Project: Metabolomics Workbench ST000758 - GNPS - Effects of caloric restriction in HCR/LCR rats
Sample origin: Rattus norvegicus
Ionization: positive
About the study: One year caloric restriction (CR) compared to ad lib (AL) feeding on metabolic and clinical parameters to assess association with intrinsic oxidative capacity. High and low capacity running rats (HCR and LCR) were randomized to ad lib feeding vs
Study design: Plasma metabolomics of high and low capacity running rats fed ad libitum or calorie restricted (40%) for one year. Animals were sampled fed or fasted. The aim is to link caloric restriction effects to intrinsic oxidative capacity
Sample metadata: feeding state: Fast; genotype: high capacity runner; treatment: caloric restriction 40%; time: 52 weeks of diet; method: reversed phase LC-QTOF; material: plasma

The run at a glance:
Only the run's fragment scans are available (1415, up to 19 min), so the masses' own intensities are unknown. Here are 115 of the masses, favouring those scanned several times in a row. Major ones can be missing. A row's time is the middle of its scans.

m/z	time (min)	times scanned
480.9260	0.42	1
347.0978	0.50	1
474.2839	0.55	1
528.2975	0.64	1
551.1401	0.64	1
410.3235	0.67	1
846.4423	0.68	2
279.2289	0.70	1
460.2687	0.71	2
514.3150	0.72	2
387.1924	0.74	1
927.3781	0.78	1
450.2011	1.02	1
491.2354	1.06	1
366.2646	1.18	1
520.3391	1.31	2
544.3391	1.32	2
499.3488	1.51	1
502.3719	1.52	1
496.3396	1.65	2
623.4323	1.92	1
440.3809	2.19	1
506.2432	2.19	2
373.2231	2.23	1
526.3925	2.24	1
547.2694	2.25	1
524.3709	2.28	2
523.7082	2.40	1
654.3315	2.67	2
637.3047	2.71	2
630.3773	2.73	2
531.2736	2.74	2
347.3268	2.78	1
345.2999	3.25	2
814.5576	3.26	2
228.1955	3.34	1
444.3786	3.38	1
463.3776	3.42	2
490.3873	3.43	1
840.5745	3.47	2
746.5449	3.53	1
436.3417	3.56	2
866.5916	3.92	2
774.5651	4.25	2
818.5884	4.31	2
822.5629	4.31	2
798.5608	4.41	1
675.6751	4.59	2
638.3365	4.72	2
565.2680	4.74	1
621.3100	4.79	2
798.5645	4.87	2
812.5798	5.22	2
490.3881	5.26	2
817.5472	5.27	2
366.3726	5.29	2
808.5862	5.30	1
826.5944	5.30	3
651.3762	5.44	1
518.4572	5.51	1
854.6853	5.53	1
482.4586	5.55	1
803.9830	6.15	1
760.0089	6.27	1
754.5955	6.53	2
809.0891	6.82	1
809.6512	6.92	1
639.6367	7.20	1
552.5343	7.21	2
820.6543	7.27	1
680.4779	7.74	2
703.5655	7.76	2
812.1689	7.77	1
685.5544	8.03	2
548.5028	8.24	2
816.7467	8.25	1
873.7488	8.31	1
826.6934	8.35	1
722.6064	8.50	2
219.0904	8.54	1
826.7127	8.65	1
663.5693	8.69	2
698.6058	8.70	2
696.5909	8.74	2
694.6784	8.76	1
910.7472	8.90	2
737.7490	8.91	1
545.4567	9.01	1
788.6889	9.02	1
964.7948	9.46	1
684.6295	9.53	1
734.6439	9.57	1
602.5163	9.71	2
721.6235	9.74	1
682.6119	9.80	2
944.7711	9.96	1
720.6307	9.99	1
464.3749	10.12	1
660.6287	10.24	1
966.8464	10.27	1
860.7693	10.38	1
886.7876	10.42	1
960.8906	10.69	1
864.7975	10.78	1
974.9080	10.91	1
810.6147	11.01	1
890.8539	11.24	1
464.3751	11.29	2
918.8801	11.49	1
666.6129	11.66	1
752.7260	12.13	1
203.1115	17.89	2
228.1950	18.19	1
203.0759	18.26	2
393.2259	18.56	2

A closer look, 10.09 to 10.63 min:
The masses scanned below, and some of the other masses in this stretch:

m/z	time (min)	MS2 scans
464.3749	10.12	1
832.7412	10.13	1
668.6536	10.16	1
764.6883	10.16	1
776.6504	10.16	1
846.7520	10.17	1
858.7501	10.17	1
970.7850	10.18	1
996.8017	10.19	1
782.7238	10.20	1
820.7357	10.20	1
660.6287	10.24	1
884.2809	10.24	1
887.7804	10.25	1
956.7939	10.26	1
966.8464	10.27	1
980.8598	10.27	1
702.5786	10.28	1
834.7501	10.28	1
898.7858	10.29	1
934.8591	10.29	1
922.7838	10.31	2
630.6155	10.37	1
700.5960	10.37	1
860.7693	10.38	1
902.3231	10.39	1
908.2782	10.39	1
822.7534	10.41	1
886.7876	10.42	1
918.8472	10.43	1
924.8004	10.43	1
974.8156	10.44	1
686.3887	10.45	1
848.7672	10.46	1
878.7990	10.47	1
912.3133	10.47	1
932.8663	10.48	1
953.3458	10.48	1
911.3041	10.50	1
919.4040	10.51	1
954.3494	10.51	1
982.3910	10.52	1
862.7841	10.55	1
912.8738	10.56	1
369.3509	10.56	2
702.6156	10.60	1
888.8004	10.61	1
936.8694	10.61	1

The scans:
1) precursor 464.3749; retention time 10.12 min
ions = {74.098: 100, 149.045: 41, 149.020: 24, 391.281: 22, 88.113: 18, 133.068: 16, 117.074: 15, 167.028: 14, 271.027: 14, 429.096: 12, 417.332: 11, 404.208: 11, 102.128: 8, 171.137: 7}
Small ions: 102.128 C6H16N+, 88.113 C5H14N+.

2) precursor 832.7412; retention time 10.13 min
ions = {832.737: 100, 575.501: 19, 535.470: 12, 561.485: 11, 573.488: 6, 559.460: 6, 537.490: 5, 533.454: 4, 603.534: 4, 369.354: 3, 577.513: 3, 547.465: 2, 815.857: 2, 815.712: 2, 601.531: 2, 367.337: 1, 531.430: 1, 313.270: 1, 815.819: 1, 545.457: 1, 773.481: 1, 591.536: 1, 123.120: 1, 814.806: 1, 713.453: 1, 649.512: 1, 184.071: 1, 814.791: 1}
Composition C52H98NO6+; not identified further. Class: Glycerolipids.
Annotated peaks: m/z 367.337 C27H43+; m/z 369.354 C27H45+; m/z 533.454 C34H61O4+; m/z 535.470 C34H63O4+; m/z 537.490 C34H65O4+; m/z 545.457 C35H61O4+; m/z 559.460 C35H61NO4+•; m/z 561.485 C36H65O4+; m/z 573.488 C37H65O4+; m/z 575.501 C37H67O4+; m/z 591.536 C38H71O4+; m/z 603.534 C39H71O4+; m/z 815.712 C52H95O6+; m/z 832.737 precursor

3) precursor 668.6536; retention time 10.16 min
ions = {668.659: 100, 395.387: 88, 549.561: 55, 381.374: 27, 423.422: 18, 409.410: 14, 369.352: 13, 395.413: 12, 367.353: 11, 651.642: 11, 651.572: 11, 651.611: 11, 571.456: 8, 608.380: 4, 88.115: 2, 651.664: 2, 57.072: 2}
Candidate ion formulas, none certain: C42H86NO4+, score 0.75. Assuming C42H86NO4+: fragments: 549.561 C37H73O2+, 423.422 C28H55O2+, 395.387 C26H51O2+, 381.374 C25H49O2+.

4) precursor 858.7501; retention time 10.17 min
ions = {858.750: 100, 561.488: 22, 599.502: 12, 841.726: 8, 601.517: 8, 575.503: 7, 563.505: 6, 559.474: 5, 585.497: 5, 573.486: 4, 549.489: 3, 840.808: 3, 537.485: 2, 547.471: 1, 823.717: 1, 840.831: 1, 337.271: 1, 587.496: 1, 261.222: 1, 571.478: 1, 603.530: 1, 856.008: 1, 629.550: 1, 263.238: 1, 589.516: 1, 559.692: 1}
Composition C54H100NO6+; not identified further.
Annotated peaks: m/z 261.222 C18H29O+; m/z 537.485 C34H65O4+; m/z 547.471 C35H63O4+; m/z 549.489 C35H65O4+; m/z 559.474 C36H63O4+; m/z 561.488 C36H65O4+; m/z 563.505 C36H67O4+; m/z 573.486 C37H65O4+; m/z 575.503 C37H67O4+; m/z 599.502 C39H67O4+; m/z 601.517 C39H69O4+; m/z 823.717 C54H95O5+; m/z 841.726 C54H97O6+; m/z 858.750 precursor

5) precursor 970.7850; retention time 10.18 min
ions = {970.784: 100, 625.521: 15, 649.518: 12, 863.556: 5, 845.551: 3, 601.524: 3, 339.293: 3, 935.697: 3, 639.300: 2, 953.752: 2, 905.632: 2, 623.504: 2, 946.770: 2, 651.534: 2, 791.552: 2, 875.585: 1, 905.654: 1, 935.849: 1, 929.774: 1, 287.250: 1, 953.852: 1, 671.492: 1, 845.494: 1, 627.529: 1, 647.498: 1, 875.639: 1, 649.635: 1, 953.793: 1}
Composition C63H104NO6+; not identified further.
Annotated peaks: m/z 339.293 C24H37N+•; m/z 623.504 C41H67O4+; m/z 625.521 C41H69O4+; m/z 649.518 C43H69O4+; m/z 651.534 C43H71O4+; m/z 970.784 precursor

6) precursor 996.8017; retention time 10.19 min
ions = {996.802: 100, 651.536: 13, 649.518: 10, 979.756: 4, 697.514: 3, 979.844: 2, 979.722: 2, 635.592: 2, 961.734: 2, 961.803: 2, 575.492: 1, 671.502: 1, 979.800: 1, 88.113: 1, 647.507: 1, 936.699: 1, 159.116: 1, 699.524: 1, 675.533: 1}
Composition C65H106NO6+; not identified further. Class: Glycerolipids.
Annotated peaks: m/z 575.492 C36H65NO4+•; m/z 649.518 C43H69O4+; m/z 651.536 C43H71O4+; m/z 671.502 C45H67O4+; m/z 675.533 C45H71O4+; m/z 979.800 C65H105NO5+•; m/z 996.802 precursor

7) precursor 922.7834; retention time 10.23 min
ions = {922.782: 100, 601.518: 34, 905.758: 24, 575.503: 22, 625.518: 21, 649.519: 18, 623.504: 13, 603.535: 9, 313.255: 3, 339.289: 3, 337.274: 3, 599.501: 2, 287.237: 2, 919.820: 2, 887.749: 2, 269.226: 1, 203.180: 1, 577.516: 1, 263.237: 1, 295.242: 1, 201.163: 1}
triacylglycerol; TG 56:7; C59H100O6; [M+NH4]+.
Annotated peaks: m/z 269.226 C20H29+; m/z 287.237 C20H31O+; m/z 337.274 C21H37O3+; m/z 339.289 C21H39O3+; m/z 575.503 C37H67O4+; m/z 599.501 C39H67O4+; m/z 601.518 C39H69O4+; m/z 603.535 C39H71O4+; m/z 623.504 C41H67O4+; m/z 625.518 C41H69O4+; m/z 649.519 C43H69O4+; m/z 887.749 C59H99O5+; m/z 905.758 C59H101O6+; m/z 922.782 precursor

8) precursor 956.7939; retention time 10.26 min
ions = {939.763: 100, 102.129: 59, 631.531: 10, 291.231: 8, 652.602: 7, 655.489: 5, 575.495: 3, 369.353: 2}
Ion formula probably C59H106NO8+.
Annotated peaks: m/z 291.231 C19H31O2+; m/z 631.531 C40H71O5+; m/z 652.602 C44H78NO2+; m/z 655.489 C41H67O6+; m/z 939.763 C59H103O8+

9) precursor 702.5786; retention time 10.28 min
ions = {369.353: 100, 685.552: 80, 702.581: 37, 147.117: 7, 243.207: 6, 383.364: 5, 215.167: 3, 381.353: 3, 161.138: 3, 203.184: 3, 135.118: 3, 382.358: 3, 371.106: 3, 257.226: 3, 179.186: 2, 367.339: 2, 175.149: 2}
A weak lead: CE 20:6;O, C47H72O3, [M+NH4]+.
Annotated peaks: m/z 147.117 C11H15+; m/z 369.353 C27H45+; m/z 685.552 C47H73O3+; m/z 702.581 precursor

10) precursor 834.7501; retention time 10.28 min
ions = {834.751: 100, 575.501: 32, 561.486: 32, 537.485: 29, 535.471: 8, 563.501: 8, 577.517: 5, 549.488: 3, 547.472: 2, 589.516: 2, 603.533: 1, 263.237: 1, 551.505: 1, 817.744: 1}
Lipid: TG 49:2 (C52H96O6, [M+NH4]+). Only the total of carbons and double bonds is known.
Annotated peaks: m/z 535.471 C34H63O4+; m/z 537.485 C34H65O4+; m/z 547.472 C35H63O4+; m/z 549.488 C35H65O4+; m/z 561.486 C36H65O4+; m/z 563.501 C36H67O4+; m/z 575.501 C37H67O4+; m/z 577.517 C37H69O4+; m/z 589.516 C38H69O4+; m/z 834.751 precursor

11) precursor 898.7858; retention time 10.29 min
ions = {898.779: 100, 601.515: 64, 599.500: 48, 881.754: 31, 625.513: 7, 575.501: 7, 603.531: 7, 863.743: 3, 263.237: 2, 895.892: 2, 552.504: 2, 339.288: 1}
triacylglycerol; TG 54:5; C57H100O6; [M+NH4]+.
Annotated peaks: m/z 575.501 C37H67O4+; m/z 599.500 C39H67O4+; m/z 603.531 C39H71O4+; m/z 863.743 C57H99O5+; m/z 881.754 C57H101O6+; m/z 898.779 precursor

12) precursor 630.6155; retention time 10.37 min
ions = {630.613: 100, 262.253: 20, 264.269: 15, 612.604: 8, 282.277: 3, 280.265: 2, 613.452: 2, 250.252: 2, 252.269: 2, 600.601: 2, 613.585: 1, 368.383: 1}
ceramide; Cer 42:2;O2; C42H81NO3; [M+H-H2O]+.
Annotated peaks: m/z 250.252 C17H32N+; m/z 252.269 C17H34N+; m/z 262.253 C18H32N+; m/z 264.269 C18H34N+; m/z 280.265 C18H34NO+; m/z 612.604 C42H78NO+; m/z 630.613 precursor

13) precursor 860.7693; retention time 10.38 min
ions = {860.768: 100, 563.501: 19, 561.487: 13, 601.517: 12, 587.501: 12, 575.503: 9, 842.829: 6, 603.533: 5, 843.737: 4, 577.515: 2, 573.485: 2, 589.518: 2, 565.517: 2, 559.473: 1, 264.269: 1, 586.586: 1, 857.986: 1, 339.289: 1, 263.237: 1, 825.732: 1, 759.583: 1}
Level 3: TG 51:3 | C54H98O6 | [M+NH4]+.
Annotated peaks: m/z 264.269 C18H34N+; m/z 559.473 C36H63O4+; m/z 561.487 C36H65O4+; m/z 563.501 C36H67O4+; m/z 565.517 C36H69O4+; m/z 573.485 C37H65O4+; m/z 575.503 C37H67O4+; m/z 587.501 C38H67O4+; m/z 589.518 C38H69O4+; m/z 601.517 C39H69O4+; m/z 603.533 C39H71O4+; m/z 860.768 precursor

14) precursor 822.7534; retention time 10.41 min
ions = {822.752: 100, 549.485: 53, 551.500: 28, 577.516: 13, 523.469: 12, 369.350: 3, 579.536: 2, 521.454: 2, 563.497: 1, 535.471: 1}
[M+NH4]+ of TG 48:1, C51H96O6 (rule-based lipid annotation).
Annotated peaks: m/z 369.350 C27H45+; m/z 523.469 C33H63O4+; m/z 549.485 C35H65O4+; m/z 551.500 C35H67O4+; m/z 577.516 C37H69O4+; m/z 822.752 precursor

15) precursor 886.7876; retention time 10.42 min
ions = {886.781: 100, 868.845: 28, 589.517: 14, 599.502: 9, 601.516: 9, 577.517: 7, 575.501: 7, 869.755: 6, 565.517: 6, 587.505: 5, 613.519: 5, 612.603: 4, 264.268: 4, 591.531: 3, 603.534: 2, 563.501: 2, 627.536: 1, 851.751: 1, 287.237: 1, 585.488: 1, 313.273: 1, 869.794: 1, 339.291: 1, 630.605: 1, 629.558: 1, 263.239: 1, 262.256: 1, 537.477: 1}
triacylglycerol; TG 53:4; C56H100O6; [M+NH4]+. Sum composition; the individual chains are not resolved.
Annotated peaks: m/z 264.268 C18H34N+; m/z 563.501 C36H67O4+; m/z 565.517 C36H69O4+; m/z 575.501 C37H67O4+; m/z 577.517 C37H69O4+; m/z 587.505 C38H67O4+; m/z 589.517 C38H69O4+; m/z 599.502 C39H67O4+; m/z 601.516 C39H69O4+; m/z 603.534 C39H71O4+; m/z 613.519 C40H69O4+; m/z 627.536 C41H71O4+; m/z 851.751 C56H99O5+; m/z 869.755 C56H101O6+; m/z 886.781 precursor

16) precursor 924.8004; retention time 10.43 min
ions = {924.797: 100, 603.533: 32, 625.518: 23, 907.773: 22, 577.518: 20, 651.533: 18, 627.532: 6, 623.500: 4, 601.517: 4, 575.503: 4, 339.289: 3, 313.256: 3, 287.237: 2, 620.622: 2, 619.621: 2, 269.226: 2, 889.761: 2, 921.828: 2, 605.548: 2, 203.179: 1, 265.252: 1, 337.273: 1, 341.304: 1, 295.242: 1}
Lipid: TG 56:6 (C59H102O6, [M+NH4]+).
Annotated peaks: m/z 269.226 C20H29+; m/z 287.237 C20H31O+; m/z 339.289 C21H39O3+; m/z 575.503 C37H67O4+; m/z 577.518 C37H69O4+; m/z 601.517 C39H69O4+; m/z 603.533 C39H71O4+; m/z 605.548 C39H73O4+; m/z 619.621 C45H79+; m/z 623.500 C41H67O4+; m/z 625.518 C41H69O4+; m/z 627.532 C41H71O4+; m/z 651.533 C43H71O4+; m/z 889.761 C59H101O5+; m/z 907.773 C59H103O6+; m/z 924.797 precursor

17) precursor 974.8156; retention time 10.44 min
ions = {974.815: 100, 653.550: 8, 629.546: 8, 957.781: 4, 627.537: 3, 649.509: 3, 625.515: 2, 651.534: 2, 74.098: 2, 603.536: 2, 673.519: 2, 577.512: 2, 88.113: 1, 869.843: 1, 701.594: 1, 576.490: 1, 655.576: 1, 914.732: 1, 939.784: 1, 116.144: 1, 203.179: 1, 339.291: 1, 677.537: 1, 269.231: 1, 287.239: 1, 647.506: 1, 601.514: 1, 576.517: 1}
Composition C63H108NO6+; not identified further. Class: Glycerolipids.
Annotated peaks: m/z 203.179 C15H23+; m/z 339.291 C21H39O3+; m/z 576.490 C40H64O2+•; m/z 603.536 C39H71O4+; m/z 625.515 C41H69O4+; m/z 627.537 C41H71O4+; m/z 647.506 C43H67O4+; m/z 649.509 C42H67NO4+•; m/z 651.534 C43H71O4+; m/z 653.550 C43H73O4+; m/z 673.519 C45H69O4+; m/z 677.537 C44H71NO4+•; m/z 701.594 C44H79NO5+•; m/z 914.732 C60H98O6+•; m/z 939.784 C63H103O5+; m/z 974.815 precursor

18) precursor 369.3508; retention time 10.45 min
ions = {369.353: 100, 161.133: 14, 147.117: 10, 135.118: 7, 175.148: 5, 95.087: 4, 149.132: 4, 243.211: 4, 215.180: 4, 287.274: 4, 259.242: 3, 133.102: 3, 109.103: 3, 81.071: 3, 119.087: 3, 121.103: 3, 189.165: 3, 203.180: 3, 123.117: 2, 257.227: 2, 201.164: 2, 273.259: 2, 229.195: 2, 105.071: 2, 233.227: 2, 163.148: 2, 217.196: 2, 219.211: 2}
Composition C27H45+; not identified further.
Annotated peaks: m/z 119.087 C9H11+; m/z 123.117 C9H15+; m/z 133.102 C10H13+; m/z 135.118 C10H15+; m/z 147.117 C11H15+; m/z 149.132 C11H17+; m/z 161.133 C12H17+; m/z 163.148 C12H19+; m/z 175.148 C13H19+; m/z 189.165 C14H21+; m/z 201.164 C15H21+; m/z 203.180 C15H23+; m/z 215.180 C16H23+; m/z 217.196 C16H25+; m/z 219.211 C16H27+; m/z 229.195 C17H25+; m/z 233.227 C17H29+; m/z 243.211 C18H27+; m/z 257.227 C19H29+; m/z 259.242 C19H31+; m/z 273.259 C20H33+; m/z 287.274 C21H35+; m/z 369.353 precursor

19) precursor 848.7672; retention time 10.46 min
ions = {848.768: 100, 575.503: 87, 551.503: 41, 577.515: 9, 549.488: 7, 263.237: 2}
triacylglycerol; TG 50:2; C53H98O6; [M+NH4]+.
Annotated peaks: m/z 549.488 C35H65O4+; m/z 551.503 C35H67O4+; m/z 575.503 C37H67O4+; m/z 848.768 precursor

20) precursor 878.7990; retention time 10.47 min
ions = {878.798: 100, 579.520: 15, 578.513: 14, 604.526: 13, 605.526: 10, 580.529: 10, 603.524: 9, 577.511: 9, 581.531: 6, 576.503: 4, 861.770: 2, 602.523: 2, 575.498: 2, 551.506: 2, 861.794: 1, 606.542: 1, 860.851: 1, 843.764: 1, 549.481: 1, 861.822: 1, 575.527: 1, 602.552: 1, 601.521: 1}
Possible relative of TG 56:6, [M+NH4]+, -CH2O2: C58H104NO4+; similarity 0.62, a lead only.

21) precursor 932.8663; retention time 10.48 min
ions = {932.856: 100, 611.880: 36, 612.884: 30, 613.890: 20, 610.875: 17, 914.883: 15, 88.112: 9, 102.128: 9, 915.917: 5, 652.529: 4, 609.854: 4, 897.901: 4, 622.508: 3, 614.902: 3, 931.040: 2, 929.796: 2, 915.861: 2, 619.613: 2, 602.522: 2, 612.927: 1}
Ion formula probably C59H114NO6+. This scan alone may not settle the call.

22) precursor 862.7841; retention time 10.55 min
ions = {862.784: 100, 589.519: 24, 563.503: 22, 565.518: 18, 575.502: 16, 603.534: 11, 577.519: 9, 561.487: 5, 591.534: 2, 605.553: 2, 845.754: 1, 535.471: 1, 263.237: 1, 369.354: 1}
Level 3: TG 51:2 | C54H100O6 | [M+NH4]+.
Annotated peaks: m/z 561.487 C36H65O4+; m/z 563.503 C36H67O4+; m/z 565.518 C36H69O4+; m/z 575.502 C37H67O4+; m/z 577.519 C37H69O4+; m/z 589.519 C38H69O4+; m/z 591.534 C38H71O4+; m/z 603.534 C39H71O4+; m/z 605.553 C39H73O4+; m/z 862.784 precursor

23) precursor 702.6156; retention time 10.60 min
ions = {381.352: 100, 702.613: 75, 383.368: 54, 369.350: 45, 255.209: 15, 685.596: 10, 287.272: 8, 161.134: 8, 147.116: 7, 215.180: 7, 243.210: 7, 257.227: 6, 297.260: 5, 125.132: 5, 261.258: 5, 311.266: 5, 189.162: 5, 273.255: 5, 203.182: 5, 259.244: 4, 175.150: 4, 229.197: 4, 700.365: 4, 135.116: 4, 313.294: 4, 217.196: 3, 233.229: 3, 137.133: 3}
SE 28:1/20:5, CCC=CCC=CCC=CCC=CCC=CCCCC(=O)OC1CCC2(C)C(=CCC3C2CCC2(C)C(C(C)CCC(C)C(C)C)CCC32)C1 or a close isomer (C48H76O2, [M+NH4]+). Class: Steroids and steroid derivatives.
Candidates for C48H76O2 [M+NH4]+, with the chance of each: SE 28:1/20:5, CCC=CCC=CCC=CCC=CCC=CCCCC(=O)OC1CCC2(C)C(=CCC3C2CCC2(C)C(C(C)CCC(C)C(C)C)CCC32)C1 (0.46); not listed (0.54)
Annotated peaks: m/z 125.132 C9H17+; m/z 161.134 C12H17+; m/z 215.180 C16H23+; m/z 229.197 C17H25+; m/z 243.210 C18H27+; m/z 255.209 C19H27+; m/z 257.227 C19H29+; m/z 261.258 C19H33+; m/z 287.272 C21H35+; m/z 369.350 C27H45+; m/z 381.352 C28H45+; m/z 383.368 C28H47+; m/z 685.596 C48H77O2+; m/z 702.613 precursor

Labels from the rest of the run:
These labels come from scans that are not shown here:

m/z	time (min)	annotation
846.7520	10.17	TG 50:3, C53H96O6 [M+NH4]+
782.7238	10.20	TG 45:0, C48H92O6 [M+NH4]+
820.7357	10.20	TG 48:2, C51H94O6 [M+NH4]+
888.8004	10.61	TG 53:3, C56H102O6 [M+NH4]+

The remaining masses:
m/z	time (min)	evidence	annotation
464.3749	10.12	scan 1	unlabelled
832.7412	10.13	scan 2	C52H98NO6+
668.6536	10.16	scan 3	unlabelled
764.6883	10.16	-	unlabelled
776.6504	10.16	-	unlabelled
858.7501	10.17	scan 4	C54H100NO6+
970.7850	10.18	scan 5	C63H104NO6+
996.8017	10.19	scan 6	C65H106NO6+
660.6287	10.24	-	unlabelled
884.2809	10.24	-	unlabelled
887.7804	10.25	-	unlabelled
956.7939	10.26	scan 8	tentatively C59H106NO8+
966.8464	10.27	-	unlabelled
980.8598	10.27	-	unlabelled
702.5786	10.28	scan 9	tentatively CE 20:6;O, C47H72O3 [M+NH4]+
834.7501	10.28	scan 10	TG 49:2, C52H96O6 [M+NH4]+
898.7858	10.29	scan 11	TG 54:5, C57H100O6 [M+NH4]+
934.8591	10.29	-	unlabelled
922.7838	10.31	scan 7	TG 56:7, C59H100O6 [M+NH4]+
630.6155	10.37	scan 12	Cer 42:2;O2, C42H81NO3 [M+H-H2O]+
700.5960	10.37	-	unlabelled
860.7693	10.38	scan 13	TG 51:3, C54H98O6 [M+NH4]+
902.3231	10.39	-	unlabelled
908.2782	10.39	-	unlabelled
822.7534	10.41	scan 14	TG 48:1, C51H96O6 [M+NH4]+
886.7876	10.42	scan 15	TG 53:4, C56H100O6 [M+NH4]+
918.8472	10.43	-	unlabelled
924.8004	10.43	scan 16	TG 56:6, C59H102O6 [M+NH4]+
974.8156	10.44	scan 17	C63H108NO6+
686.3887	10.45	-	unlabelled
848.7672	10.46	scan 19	TG 50:2, C53H98O6 [M+NH4]+
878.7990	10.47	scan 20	unlabelled
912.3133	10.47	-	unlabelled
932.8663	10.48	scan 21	tentatively C59H114NO6+
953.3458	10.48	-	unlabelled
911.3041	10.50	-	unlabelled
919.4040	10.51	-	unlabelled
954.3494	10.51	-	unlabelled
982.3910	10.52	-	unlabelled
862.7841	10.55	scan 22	TG 51:2, C54H100O6 [M+NH4]+
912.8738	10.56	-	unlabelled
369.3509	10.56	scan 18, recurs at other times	C27H45+ (perhaps background, or a peak's tail)
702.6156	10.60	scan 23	SE 28:1/20:5 or an isomer, C48H76O2 [M+NH4]+
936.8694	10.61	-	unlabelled